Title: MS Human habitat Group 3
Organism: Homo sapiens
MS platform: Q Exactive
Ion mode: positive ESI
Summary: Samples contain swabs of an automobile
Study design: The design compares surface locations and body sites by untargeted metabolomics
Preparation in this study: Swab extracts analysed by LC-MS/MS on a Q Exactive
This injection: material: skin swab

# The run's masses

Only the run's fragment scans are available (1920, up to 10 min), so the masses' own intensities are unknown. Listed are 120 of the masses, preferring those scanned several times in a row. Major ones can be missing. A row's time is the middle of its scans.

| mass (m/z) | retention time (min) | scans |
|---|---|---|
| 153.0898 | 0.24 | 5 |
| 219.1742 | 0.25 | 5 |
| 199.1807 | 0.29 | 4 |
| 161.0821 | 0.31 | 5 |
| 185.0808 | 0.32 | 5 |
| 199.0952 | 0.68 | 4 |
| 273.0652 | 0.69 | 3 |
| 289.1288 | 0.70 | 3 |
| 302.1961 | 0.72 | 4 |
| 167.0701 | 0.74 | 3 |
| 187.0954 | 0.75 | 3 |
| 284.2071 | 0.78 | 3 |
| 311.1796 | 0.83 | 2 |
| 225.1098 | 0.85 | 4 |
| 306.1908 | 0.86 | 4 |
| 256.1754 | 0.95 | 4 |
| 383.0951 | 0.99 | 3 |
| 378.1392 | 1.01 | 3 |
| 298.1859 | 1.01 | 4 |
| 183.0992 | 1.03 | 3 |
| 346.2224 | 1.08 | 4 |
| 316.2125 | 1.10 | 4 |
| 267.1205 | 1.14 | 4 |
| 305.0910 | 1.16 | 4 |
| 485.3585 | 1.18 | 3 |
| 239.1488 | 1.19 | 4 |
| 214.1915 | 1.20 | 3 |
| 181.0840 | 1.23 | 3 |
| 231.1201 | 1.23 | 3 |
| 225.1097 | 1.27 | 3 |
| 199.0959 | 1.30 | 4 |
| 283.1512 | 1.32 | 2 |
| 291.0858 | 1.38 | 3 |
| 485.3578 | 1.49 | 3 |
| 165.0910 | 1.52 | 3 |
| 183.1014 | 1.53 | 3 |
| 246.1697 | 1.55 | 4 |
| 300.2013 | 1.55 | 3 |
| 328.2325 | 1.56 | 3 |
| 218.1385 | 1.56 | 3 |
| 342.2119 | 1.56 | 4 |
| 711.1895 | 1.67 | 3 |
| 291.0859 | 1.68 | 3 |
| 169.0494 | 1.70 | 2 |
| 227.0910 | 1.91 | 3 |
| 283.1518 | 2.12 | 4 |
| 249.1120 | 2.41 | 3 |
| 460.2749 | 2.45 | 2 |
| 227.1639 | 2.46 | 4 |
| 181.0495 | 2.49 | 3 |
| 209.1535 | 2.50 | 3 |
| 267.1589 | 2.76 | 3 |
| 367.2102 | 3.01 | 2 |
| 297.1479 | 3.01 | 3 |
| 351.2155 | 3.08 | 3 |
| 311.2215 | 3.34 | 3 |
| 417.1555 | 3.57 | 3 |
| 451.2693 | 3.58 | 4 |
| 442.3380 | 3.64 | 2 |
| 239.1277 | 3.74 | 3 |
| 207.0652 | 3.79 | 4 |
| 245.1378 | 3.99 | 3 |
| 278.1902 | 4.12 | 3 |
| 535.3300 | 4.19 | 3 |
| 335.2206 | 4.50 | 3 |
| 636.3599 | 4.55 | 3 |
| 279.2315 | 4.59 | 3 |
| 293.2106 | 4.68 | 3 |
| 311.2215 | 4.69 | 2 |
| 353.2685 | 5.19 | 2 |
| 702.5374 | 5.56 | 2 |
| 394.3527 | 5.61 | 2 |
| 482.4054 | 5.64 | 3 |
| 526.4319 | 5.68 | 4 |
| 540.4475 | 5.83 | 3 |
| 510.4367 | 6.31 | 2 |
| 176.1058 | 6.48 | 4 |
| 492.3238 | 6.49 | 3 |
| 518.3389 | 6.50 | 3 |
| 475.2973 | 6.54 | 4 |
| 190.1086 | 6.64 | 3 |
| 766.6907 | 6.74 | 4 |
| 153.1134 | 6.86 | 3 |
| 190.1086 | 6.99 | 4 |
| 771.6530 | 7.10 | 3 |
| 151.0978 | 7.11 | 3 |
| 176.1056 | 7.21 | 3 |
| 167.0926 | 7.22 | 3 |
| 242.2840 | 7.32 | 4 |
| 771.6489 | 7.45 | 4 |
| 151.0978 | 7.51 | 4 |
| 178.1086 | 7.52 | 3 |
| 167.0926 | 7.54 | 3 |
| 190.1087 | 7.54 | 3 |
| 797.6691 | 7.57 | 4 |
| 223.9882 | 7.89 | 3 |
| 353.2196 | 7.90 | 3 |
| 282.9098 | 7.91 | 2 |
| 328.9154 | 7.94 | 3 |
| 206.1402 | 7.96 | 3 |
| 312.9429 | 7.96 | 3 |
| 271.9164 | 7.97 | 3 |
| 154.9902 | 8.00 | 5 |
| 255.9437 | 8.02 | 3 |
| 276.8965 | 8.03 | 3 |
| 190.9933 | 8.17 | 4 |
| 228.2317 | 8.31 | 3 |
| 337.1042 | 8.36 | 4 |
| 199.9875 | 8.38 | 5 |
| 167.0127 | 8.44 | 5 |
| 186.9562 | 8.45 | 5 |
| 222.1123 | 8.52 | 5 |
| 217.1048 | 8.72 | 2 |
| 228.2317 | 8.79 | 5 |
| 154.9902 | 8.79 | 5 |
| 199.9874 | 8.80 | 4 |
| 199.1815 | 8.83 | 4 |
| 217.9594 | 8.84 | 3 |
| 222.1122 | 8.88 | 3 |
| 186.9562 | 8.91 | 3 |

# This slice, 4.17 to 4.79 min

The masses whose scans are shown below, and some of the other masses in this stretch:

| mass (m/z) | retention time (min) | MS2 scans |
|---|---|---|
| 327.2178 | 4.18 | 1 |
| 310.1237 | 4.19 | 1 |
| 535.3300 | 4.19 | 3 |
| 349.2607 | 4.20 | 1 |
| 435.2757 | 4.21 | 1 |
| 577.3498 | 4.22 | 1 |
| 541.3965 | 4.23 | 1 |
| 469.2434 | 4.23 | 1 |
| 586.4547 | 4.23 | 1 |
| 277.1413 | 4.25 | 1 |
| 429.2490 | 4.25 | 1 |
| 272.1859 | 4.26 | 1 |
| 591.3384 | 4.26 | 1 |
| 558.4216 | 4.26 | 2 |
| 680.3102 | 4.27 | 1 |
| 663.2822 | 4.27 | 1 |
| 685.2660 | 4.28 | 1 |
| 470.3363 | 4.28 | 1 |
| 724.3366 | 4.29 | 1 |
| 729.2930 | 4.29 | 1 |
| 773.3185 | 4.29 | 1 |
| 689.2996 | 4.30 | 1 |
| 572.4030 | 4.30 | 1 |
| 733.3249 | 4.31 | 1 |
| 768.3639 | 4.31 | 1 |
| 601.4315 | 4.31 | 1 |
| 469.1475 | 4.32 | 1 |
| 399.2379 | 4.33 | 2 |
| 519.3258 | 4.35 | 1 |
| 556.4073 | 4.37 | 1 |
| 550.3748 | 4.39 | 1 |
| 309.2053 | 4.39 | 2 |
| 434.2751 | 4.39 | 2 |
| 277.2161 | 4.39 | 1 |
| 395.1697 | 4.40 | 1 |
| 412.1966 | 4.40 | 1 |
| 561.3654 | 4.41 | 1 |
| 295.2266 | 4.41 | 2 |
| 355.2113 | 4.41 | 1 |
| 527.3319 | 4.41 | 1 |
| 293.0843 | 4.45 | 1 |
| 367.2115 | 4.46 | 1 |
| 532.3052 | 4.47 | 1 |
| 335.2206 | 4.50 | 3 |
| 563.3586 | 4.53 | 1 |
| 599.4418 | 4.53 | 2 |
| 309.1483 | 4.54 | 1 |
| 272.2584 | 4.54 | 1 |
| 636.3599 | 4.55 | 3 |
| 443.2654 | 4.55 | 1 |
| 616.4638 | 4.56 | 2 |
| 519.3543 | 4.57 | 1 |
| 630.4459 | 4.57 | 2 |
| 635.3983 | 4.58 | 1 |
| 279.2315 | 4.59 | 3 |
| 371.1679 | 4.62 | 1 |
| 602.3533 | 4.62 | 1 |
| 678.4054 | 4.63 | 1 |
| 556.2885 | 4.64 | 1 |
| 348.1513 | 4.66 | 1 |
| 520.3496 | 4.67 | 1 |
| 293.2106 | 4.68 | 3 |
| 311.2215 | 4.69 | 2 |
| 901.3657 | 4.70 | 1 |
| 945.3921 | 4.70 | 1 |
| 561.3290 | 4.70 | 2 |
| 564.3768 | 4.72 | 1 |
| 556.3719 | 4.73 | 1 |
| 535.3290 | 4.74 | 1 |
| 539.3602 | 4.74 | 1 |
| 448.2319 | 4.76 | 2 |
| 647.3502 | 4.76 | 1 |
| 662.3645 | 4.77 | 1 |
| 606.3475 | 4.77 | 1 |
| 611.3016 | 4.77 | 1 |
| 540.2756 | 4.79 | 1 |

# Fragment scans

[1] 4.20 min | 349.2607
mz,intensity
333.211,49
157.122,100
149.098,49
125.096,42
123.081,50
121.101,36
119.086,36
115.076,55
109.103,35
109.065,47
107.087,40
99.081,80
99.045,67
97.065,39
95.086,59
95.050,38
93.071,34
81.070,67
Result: Low-mass fragments fit 157.122 C9H17O2+, 125.096 C8H13O+, 123.081 C8H11O+, 121.101 C9H13+, 119.086 C9H11+, 115.076 C6H11O2+, 109.065 C7H9O+, 99.081 C6H11O+, 99.045 C5H7O2+, 97.065 C6H9O+, 95.086 C7H11+, 95.050 C6H7O+, 81.070 C6H9+.

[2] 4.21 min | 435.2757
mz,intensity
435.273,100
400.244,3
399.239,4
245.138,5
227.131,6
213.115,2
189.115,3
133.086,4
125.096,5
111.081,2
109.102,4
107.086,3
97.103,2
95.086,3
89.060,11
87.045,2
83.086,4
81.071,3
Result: Low-mass fragments fit 125.096 C8H13O+, 111.081 C7H11O+, 109.102 C8H13+, 107.086 C8H11+, 95.086 C7H11+, 89.060 C4H9O2+, 87.045 C4H7O2+, 83.086 C6H11+, 81.071 C6H9+. Commonly read as 89.060 (polyethylene glycol unit), though other structures fit.

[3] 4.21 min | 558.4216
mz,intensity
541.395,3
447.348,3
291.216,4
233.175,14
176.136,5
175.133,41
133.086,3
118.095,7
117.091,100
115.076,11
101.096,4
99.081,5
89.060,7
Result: [M+NH4]+ of C27H56O10; best candidate, uncertain: PPG (9), CC(O)COC(C)COC(C)COC(C)COC(C)COC(C)COC(C)COC(C)COC(C)CO. Confidence 0.67. Class: Organooxygen compounds.
Peak formulas, by exact mass:
233.175 C12H25O4+
175.133 C9H19O3+
117.091 C6H13O2+
115.076 C6H11O2+
101.096 C6H13O+
99.081 C6H11O+
89.060 C4H9O2+
Possible structures for C27H56O10 [M+NH4]+ (probability):
PPG (9), CC(O)COC(C)COC(C)COC(C)COC(C)COC(C)COC(C)COC(C)COC(C)CO: 0.67
not listed: 0.33

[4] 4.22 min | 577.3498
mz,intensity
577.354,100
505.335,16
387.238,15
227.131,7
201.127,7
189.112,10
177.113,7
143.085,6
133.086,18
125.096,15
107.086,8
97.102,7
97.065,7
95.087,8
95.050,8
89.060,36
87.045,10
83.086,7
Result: Low-mass fragments fit 143.085 C11H11+, 125.096 C8H13O+, 107.086 C8H11+, 97.102 C7H13+, 97.065 C6H9O+, 95.050 C6H7O+, 89.060 C4H9O2+, 87.045 C4H7O2+, 83.086 C6H11+. Commonly read as 89.060 (polyethylene glycol unit), though other structures fit.

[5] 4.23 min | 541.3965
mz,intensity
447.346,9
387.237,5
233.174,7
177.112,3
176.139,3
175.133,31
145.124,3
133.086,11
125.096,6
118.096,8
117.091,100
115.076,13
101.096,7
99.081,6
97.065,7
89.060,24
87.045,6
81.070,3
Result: Comes out with scan 3, and the two masses fit one molecule, C27H56O10, as [M+NH4]+ there and [M+H]+ here. [M+H]+ of C27H56O10; a weak lead is PPG (9), CC(O)COC(C)COC(C)COC(C)COC(C)COC(C)COC(C)COC(C)COC(C)CO or something close to it. Confidence 0.67.
Peak formulas, by exact mass:
233.174 C12H25O4+
175.133 C9H19O3+
125.096 C8H13O+
117.091 C6H13O2+
115.076 C6H11O2+
101.096 C6H13O+
99.081 C6H11O+
97.065 C6H9O+
89.060 C4H9O2+
87.045 C4H7O2+
Possible structures for C27H56O10 [M+H]+ (probability):
PPG (9), CC(O)COC(C)COC(C)COC(C)COC(C)COC(C)COC(C)COC(C)COC(C)CO: 0.33
not listed: 0.67

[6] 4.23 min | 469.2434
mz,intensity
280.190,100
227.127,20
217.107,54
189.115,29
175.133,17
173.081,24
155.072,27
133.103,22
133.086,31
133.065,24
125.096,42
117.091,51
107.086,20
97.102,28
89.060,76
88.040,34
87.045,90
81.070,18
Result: Low-mass fragments fit 125.096 C8H13O+, 117.091 C6H13O2+, 107.086 C8H11+, 97.102 C7H13+, 89.060 C4H9O2+, 88.040 C3H6NO2+, 87.045 C4H7O2+, 81.070 C6H9+. Commonly read as 89.060 (polyethylene glycol unit), though other structures fit.

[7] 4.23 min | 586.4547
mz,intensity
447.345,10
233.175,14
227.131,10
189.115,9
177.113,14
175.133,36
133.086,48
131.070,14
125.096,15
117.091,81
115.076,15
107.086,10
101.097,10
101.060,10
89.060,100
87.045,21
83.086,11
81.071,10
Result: Ion C29H64NO10+, likely [M+NH4]+ of C29H60O10; structure open. A better scan would help confirm this. Confidence 0.75.
Peak formulas, by exact mass:
233.175 C12H25O4+
177.113 C8H17O4+
175.133 C9H19O3+
131.070 C6H11O3+
125.096 C8H13O+
117.091 C6H13O2+
115.076 C6H11O2+
107.086 C8H11+
101.097 C6H13O+
101.060 C5H9O2+
89.060 C4H9O2+
87.045 C4H7O2+
83.086 C6H11+
81.071 C6H9+

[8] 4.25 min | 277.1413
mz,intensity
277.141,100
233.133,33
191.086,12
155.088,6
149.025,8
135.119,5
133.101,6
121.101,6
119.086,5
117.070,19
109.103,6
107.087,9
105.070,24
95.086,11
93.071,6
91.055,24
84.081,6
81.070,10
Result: Low-mass fragments fit 121.101 C9H13+, 119.086 C9H11+, 105.070 C8H9+, 95.086 C7H11+, 91.055 C7H7+, 84.081 C5H10N+, 81.070 C6H9+. Commonly read as 91.055 (benzyl or tropylium), 84.081 (lysine or pipecolate immonium), though other structures fit.

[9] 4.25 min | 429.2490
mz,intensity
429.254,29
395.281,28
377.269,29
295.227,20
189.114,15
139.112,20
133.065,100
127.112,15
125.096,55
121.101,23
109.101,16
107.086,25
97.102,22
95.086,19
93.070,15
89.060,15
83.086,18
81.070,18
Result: Composition C22H37O8+; not identified further. A better scan would help confirm this. Confidence 0.96.
Peak formulas, by exact mass:
429.254 C22H37O8+ precursor
295.227 C18H31O3+
139.112 C9H15O+
133.065 C9H9O+
127.112 C8H15O+
125.096 C8H13O+
121.101 C9H13+
109.101 C8H13+
107.086 C8H11+
97.102 C7H13+
95.086 C7H11+
93.070 C7H9+
89.060 C4H9O2+
83.086 C6H11+
81.070 C6H9+

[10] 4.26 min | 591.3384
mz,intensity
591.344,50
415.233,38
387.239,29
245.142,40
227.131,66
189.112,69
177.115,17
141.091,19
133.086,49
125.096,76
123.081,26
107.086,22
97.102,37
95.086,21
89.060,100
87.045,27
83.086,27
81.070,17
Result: Ranked ion formulas (unconfirmed): C30H47N4O8+, score 0.12. Low-mass fragments fit 141.091 C8H13O2+, 125.096 C8H13O+, 123.081 C8H11O+, 107.086 C8H11+, 97.102 C7H13+, 95.086 C7H11+, 89.060 C4H9O2+, 87.045 C4H7O2+, 83.086 C6H11+, 81.070 C6H9+. Commonly read as 89.060 (polyethylene glycol unit), though other structures fit.

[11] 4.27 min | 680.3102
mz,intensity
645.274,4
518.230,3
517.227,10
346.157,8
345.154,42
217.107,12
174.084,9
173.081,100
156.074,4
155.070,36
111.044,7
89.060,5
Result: Ion C30H50NO16+, likely [M+NH4]+ of C30H46O16; structure open. Confidence 0.91. Class: Carboxylic acids and derivatives.
Peak formulas, by exact mass:
517.227 C24H37O12+
345.154 C16H25O8+
217.107 C10H17O5+
173.081 C8H13O4+
155.070 C8H11O3+
111.044 C6H7O2+
89.060 C4H9O2+
Possible structures for C30H46O16 [M+NH4]+ (probability):
O=C(O)CCCCC(=O)OCCOC(=O)CCCCC(=O)OCCOC(=O)CCCCC(=O)OCCOC(=O)CCCCC(=O)O (in silico): 0.19
not listed: 0.81

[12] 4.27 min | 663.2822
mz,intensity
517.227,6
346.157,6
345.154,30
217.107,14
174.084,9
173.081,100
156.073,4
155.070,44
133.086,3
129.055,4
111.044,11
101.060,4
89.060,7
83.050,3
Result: Elutes with scan 11, and the two masses fit one molecule, C30H46O16, as [M+NH4]+ there and [M+H]+ here. That would make the ion C30H47O16+.
Peak formulas, by exact mass:
517.227 C24H37O12+
345.154 C16H25O8+
217.107 C10H17O5+
173.081 C8H13O4+
155.070 C8H11O3+
111.044 C6H7O2+
101.060 C5H9O2+
89.060 C4H9O2+

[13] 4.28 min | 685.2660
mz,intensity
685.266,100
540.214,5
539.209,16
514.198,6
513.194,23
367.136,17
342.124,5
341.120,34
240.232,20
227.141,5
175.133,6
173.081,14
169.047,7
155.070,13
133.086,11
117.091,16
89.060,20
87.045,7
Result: Comes out with scan 11, and together they fit one molecule, C30H46O16, as [M+NH4]+ there and [M+Na]+ here. That would make the ion C30H46NaO16+.
Peak formulas, by exact mass:
685.266 C30H46NaO16+ precursor
539.209 C24H36NaO12+
513.194 C22H34NaO12+
367.136 C16H24NaO8+
341.120 C14H22NaO8+
227.141 C14H20NaO+
175.133 C9H19O3+
173.081 C8H13O4+
169.047 C6H10NaO4+
155.070 C8H11O3+
117.091 C6H13O2+
89.060 C4H9O2+
87.045 C4H7O2+

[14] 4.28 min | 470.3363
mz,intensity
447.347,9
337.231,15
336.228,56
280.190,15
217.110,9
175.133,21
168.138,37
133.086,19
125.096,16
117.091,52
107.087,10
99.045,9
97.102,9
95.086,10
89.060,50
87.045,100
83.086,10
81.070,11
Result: Low-mass fragments fit 125.096 C8H13O+, 117.091 C6H13O2+, 99.045 C5H7O2+, 97.102 C7H13+, 95.086 C7H11+, 89.060 C4H9O2+, 87.045 C4H7O2+, 83.086 C6H11+, 81.070 C6H9+. Commonly read as 89.060 (polyethylene glycol unit), though other structures fit.

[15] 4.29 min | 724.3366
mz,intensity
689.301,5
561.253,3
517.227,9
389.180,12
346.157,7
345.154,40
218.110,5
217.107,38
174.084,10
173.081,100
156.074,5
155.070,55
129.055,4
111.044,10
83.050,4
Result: Ion C32H54NO17+, likely [M+NH4]+ of C32H50O17; structure open. Confidence 0.77. Class: Carboxylic acids and derivatives.
Peak formulas, by exact mass:
689.301 C32H49O16+ (H2O + NH3 lost)
517.227 C24H37O12+
389.180 C18H29O9+
345.154 C16H25O8+
217.107 C10H17O5+
173.081 C8H13O4+
155.070 C8H11O3+
111.044 C6H7O2+

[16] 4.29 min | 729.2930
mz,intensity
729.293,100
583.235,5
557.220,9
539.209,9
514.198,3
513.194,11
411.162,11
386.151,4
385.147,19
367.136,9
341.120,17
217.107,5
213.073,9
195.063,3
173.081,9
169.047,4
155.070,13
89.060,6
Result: Comes out with scan 15, and together they fit one molecule, C32H50O17, as [M+NH4]+ there and [M+Na]+ here. So this ion is probably C32H50NaO17+.
Peak formulas, by exact mass:
729.293 C32H50NaO17+ precursor
557.220 C24H38NaO13+
539.209 C24H36NaO12+
513.194 C22H34NaO12+
411.162 C18H28NaO9+
385.147 C16H26NaO9+
367.136 C16H24NaO8+
341.120 C14H22NaO8+
217.107 C10H17O5+
213.073 C8H14NaO5+
195.063 C8H12NaO4+
173.081 C8H13O4+
169.047 C6H10NaO4+
155.070 C8H11O3+
89.060 C4H9O2+

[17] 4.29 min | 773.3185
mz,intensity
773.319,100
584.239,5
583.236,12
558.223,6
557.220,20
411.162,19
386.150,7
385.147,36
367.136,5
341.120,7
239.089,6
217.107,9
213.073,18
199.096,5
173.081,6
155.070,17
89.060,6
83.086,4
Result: Best ion formula, uncertain: C34H54NaO18+. Confidence 0.69.
Peak formulas, by exact mass:
773.319 C34H54NaO18+ precursor
583.236 C26H40NaO13+
557.220 C24H38NaO13+
411.162 C18H28NaO9+
385.147 C16H26NaO9+
367.136 C16H24NaO8+
341.120 C14H22NaO8+
239.089 C10H16NaO5+
217.107 C10H17O5+
213.073 C8H14NaO5+
199.096 C10H15O4+
173.081 C8H13O4+
155.070 C8H11O3+
89.060 C4H9O2+
83.086 C6H11+
Possible structures for C34H54O18 [M+Na]+ (probability):
O=C(CCCCC(=O)OCCOC(=O)CCCCC(=O)OCCOC(=O)CCCCC(=O)OCCOC(=O)CCCCC(=O)OCCO)OCCO (in silico): 0.10
not listed: 0.90

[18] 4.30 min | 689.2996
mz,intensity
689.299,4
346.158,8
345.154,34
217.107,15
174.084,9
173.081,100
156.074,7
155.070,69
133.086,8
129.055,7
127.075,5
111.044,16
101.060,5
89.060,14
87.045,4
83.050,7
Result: Appears at about the same time as scan 15, and together they fit one molecule, C32H50O17, as [M+NH4]+ there and [M+H-H2O]+ here. The ion is then C32H49O16+.
Peak formulas, by exact mass:
689.299 C32H49O16+ precursor
345.154 C16H25O8+
217.107 C10H17O5+
173.081 C8H13O4+
155.070 C8H11O3+
129.055 C6H9O3+
127.075 C7H11O2+
111.044 C6H7O2+
101.060 C5H9O2+
89.060 C4H9O2+
87.045 C4H7O2+
83.050 C5H7O+

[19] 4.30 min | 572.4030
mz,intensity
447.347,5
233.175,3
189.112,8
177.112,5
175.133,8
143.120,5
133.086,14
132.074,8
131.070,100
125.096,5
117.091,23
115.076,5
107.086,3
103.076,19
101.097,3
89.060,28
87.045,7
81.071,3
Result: Low-mass fragments fit 131.070 C6H11O3+, 125.096 C8H13O+, 117.091 C6H13O2+, 115.076 C6H11O2+, 103.076 C5H11O2+, 89.060 C4H9O2+, 87.045 C4H7O2+. Commonly read as 89.060 (polyethylene glycol unit), though other structures fit.

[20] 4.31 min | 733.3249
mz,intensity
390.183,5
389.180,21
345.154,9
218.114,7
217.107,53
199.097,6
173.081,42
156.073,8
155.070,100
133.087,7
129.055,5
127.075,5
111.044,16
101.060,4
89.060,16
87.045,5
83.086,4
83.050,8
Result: Low-mass fragments fit 129.055 C6H9O3+, 127.075 C7H11O2+, 111.044 C6H7O2+, 89.060 C4H9O2+, 83.050 C5H7O+. Commonly read as 89.060 (polyethylene glycol unit), though other structures fit.

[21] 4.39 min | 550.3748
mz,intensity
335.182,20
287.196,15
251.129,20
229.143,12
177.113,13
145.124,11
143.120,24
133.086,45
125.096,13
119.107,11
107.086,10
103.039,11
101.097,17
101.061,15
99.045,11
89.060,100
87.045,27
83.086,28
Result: Low-mass fragments fit 125.096 C8H13O+, 119.107 C6H15O2+, 107.086 C8H11+, 103.039 C4H7O3+, 101.097 C6H13O+, 99.045 C5H7O2+, 89.060 C4H9O2+, 87.045 C4H7O2+, 83.086 C6H11+. Commonly read as 89.060 (polyethylene glycol unit), though other structures fit.

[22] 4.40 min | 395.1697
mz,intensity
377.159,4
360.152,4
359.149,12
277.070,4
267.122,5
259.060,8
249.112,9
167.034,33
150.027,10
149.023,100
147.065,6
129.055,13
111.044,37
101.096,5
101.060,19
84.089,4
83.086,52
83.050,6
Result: Ion C20H27O8+, likely [M+H]+ of C20H26O8; structure open. Confidence 0.97.
Peak formulas, by exact mass:
377.159 C20H25O7+ (H2O lost)
359.149 C20H23O6+ (2 H2O lost)
277.070 C14H13O6+
267.122 C14H19O5+
249.112 C14H17O4+
167.034 C8H7O4+
149.023 C8H5O3+
147.065 C6H11O4+
129.055 C6H9O3+
111.044 C6H7O2+
101.096 C6H13O+
101.060 C5H9O2+
83.086 C6H11+
83.050 C5H7O+

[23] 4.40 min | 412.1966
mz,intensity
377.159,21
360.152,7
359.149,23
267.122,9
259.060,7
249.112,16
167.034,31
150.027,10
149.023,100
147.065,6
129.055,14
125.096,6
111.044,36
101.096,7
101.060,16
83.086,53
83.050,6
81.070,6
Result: Appears at about the same time as scan 22, and the two masses fit one molecule, C20H26O8, as [M+H]+ there and [M+NH4]+ here. So this ion is probably C20H30NO8+.
Peak formulas, by exact mass:
377.159 C20H25O7+ (H2O + NH3 lost)
359.149 C20H23O6+ (2 H2O + NH3 lost)
267.122 C14H19O5+
249.112 C14H17O4+
167.034 C8H7O4+
149.023 C8H5O3+
147.065 C6H11O4+
129.055 C6H9O3+
125.096 C8H13O+
111.044 C6H7O2+
101.096 C6H13O+
101.060 C5H9O2+
83.086 C6H11+
83.050 C5H7O+
81.070 C6H9+

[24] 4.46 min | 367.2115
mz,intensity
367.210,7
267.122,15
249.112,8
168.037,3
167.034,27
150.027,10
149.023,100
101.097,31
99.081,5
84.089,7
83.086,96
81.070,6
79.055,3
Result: Composition C20H31O6+; not identified further. Confidence 0.93.
Peak formulas, by exact mass:
367.210 C20H31O6+ precursor
267.122 C14H19O5+
249.112 C14H17O4+
167.034 C8H7O4+
149.023 C8H5O3+
101.097 C6H13O+
99.081 C6H11O+
83.086 C6H11+
81.070 C6H9+

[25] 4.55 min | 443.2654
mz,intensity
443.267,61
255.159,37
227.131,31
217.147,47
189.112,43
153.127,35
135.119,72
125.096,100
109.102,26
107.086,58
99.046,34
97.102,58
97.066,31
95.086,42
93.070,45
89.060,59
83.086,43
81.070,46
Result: Composition C23H39O8+; not identified further. Confidence 0.99.
Peak formulas, by exact mass:
443.267 C23H39O8+ precursor
255.159 C14H23O4+
189.112 C9H17O4+
153.127 C10H17O+
125.096 C8H13O+
109.102 C8H13+
107.086 C8H11+
97.102 C7H13+
95.086 C7H11+
93.070 C7H9+
89.060 C4H9O2+
83.086 C6H11+
81.070 C6H9+

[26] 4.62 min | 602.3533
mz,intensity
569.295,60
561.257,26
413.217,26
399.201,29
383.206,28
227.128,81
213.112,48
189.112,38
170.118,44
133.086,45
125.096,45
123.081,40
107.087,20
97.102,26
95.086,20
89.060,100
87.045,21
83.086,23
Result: Composition C30H52NO11+; not identified further. This ion alone may not settle the call. Confidence 0.92.
Peak formulas, by exact mass:
413.217 C21H33O8+
399.201 C20H31O8+
383.206 C20H31O7+
227.128 C12H19O4+
213.112 C11H17O4+
189.112 C9H17O4+
170.118 C9H16NO2+
125.096 C8H13O+
123.081 C8H11O+
97.102 C7H13+
95.086 C7H11+
89.060 C4H9O2+
87.045 C4H7O2+
83.086 C6H11+

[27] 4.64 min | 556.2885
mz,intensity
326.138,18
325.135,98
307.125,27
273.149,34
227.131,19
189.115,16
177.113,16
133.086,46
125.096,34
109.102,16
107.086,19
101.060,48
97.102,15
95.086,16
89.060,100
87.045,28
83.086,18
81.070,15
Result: Low-mass fragments fit 125.096 C8H13O+, 109.102 C8H13+, 107.086 C8H11+, 101.060 C5H9O2+, 97.102 C7H13+, 95.086 C7H11+, 89.060 C4H9O2+, 87.045 C4H7O2+, 83.086 C6H11+, 81.070 C6H9+. Commonly read as 89.060 (polyethylene glycol unit), though other structures fit.

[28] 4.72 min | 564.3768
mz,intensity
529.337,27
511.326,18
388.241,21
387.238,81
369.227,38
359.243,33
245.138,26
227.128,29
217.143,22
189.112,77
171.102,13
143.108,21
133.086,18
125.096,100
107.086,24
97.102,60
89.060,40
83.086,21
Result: Ion C28H54NO10+, likely [M+NH4]+ of C28H50O10; structure open. Confidence 0.95.
Peak formulas, by exact mass:
529.337 C28H49O9+ (H2O + NH3 lost)
511.326 C28H47O8+ (2 H2O + NH3 lost)
387.238 C20H35O7+
359.243 C19H35O6+
245.138 C12H21O5+
227.128 C12H19O4+
217.143 C11H21O4+
189.112 C9H17O4+
171.102 C9H15O3+
125.096 C8H13O+
107.086 C8H11+
97.102 C7H13+
89.060 C4H9O2+
83.086 C6H11+

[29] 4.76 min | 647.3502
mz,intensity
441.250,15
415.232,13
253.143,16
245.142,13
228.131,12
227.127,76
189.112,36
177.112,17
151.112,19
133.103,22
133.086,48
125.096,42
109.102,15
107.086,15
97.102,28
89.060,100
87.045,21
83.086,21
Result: Low-mass fragments fit 151.112 C10H15O+, 125.096 C8H13O+, 109.102 C8H13+, 107.086 C8H11+, 97.102 C7H13+, 89.060 C4H9O2+, 87.045 C4H7O2+, 83.086 C6H11+. Commonly read as 89.060 (polyethylene glycol unit), though other structures fit.

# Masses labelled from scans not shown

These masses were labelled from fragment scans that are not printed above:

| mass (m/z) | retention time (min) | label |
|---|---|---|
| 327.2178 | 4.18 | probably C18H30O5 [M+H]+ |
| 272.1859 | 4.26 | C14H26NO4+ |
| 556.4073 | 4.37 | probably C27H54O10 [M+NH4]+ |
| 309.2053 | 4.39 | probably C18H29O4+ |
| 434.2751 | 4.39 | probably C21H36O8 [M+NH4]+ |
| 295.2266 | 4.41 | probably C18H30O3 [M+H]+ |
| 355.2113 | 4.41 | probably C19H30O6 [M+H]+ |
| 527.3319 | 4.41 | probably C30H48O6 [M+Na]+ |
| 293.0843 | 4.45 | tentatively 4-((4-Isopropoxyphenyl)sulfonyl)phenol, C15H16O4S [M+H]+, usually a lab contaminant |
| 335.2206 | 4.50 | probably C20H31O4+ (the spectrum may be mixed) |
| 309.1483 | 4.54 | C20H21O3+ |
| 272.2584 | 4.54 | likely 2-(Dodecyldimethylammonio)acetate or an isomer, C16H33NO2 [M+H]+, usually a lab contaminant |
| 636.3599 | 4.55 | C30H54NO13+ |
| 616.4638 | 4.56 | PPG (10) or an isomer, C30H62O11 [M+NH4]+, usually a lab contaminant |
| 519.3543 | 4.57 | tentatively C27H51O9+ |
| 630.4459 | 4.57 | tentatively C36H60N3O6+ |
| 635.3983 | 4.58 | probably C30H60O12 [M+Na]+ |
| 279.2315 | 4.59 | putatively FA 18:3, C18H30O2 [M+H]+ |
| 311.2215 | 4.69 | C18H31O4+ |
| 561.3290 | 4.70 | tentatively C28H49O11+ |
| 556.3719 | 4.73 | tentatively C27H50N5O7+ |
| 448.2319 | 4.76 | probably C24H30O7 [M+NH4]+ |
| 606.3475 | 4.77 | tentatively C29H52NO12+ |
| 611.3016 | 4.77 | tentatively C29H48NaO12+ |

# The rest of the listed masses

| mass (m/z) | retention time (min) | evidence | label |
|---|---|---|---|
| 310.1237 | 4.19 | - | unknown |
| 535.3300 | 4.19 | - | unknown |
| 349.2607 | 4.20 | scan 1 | unknown |
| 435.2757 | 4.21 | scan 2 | unknown |
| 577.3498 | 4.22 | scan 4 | unknown |
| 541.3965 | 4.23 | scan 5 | tentatively PPG (9) or an isomer, C27H56O10 [M+H]+, usually a lab contaminant |
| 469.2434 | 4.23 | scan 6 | unknown |
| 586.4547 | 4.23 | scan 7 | probably C29H60O10 [M+NH4]+ |
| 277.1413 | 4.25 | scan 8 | unknown |
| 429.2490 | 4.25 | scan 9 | probably C22H37O8+ |
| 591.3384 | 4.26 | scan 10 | unknown |
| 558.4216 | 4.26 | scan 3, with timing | probably [M+NH4]+ of the molecule that gives 541.3965 (tentatively PPG (9) or an isomer), usually a lab contaminant |
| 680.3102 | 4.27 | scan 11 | probably C30H46O16 [M+NH4]+ |
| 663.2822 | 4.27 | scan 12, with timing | probably [M+H]+ of the molecule that gives 680.3102 (C30H46O16) |
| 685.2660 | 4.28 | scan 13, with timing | probably [M+Na]+ of the molecule that gives 680.3102 (C30H46O16) |
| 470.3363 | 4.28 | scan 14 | unknown |
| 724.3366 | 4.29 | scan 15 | probably C32H50O17 [M+NH4]+ |
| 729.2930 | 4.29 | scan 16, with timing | probably [M+Na]+ of the molecule that gives 724.3366 (C32H50O17) |
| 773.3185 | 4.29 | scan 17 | tentatively C34H54NaO18+ |
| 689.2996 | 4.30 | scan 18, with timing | probably [M+H-H2O]+ of the molecule that gives 724.3366 (C32H50O17) |
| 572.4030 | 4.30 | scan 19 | unknown |
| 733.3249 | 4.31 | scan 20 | unknown |
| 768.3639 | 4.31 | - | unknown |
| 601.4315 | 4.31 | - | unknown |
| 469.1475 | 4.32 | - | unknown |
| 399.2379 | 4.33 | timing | probably [M+H-H2O]+ of the molecule that gives 434.2751 (C21H36O8) |
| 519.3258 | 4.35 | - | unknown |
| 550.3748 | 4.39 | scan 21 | unknown |
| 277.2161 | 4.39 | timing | probably [M+H-H2O]+ of the molecule that gives 295.2266 (C18H30O3) |
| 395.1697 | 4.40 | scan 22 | probably C20H26O8 [M+H]+ |
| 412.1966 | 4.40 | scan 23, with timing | probably [M+NH4]+ of the molecule that gives 395.1697 (C20H26O8) |
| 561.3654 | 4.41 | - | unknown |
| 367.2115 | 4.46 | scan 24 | C20H31O6+ |
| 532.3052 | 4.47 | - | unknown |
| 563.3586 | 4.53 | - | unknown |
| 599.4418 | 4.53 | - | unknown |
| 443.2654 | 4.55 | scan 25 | C23H39O8+ |
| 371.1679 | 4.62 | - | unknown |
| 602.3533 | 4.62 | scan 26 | probably C30H52NO11+ |
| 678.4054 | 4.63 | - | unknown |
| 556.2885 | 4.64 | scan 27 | unknown |
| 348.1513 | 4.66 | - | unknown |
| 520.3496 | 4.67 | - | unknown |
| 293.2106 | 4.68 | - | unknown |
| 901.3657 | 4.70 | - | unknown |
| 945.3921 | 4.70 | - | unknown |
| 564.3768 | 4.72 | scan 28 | probably C28H50O10 [M+NH4]+ |
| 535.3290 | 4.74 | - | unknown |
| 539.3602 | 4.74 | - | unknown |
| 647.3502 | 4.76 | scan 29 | unknown |
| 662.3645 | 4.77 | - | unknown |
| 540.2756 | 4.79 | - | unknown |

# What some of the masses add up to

- At 4.23 min, 2 masses probably come from one molecule, tentatively PPG (9) or an isomer (C27H56O10), usually a lab contaminant: 541.3965 [M+H]+ and 558.4216 [M+NH4]+.
- At 4.27 min, 3 masses probably come from one molecule, C30H46O16: 680.3102 [M+NH4]+, 663.2822 [M+H]+ and 685.2660 [M+Na]+.
- At 4.29 min, 3 masses probably come from one molecule, C32H50O17: 724.3366 [M+NH4]+, 729.2930 [M+Na]+ and 689.2996 [M+H-H2O]+.
- At 4.39 min, 2 masses probably come from one molecule, C21H36O8: 434.2751 [M+NH4]+ and 399.2379 [M+H-H2O]+.
- At 4.40 min, 2 masses probably come from one molecule, C20H26O8: 395.1697 [M+H]+ and 412.1966 [M+NH4]+.
- At 4.41 min, 2 masses probably come from one molecule, C18H30O3: 295.2266 [M+H]+ and 277.2161 [M+H-H2O]+.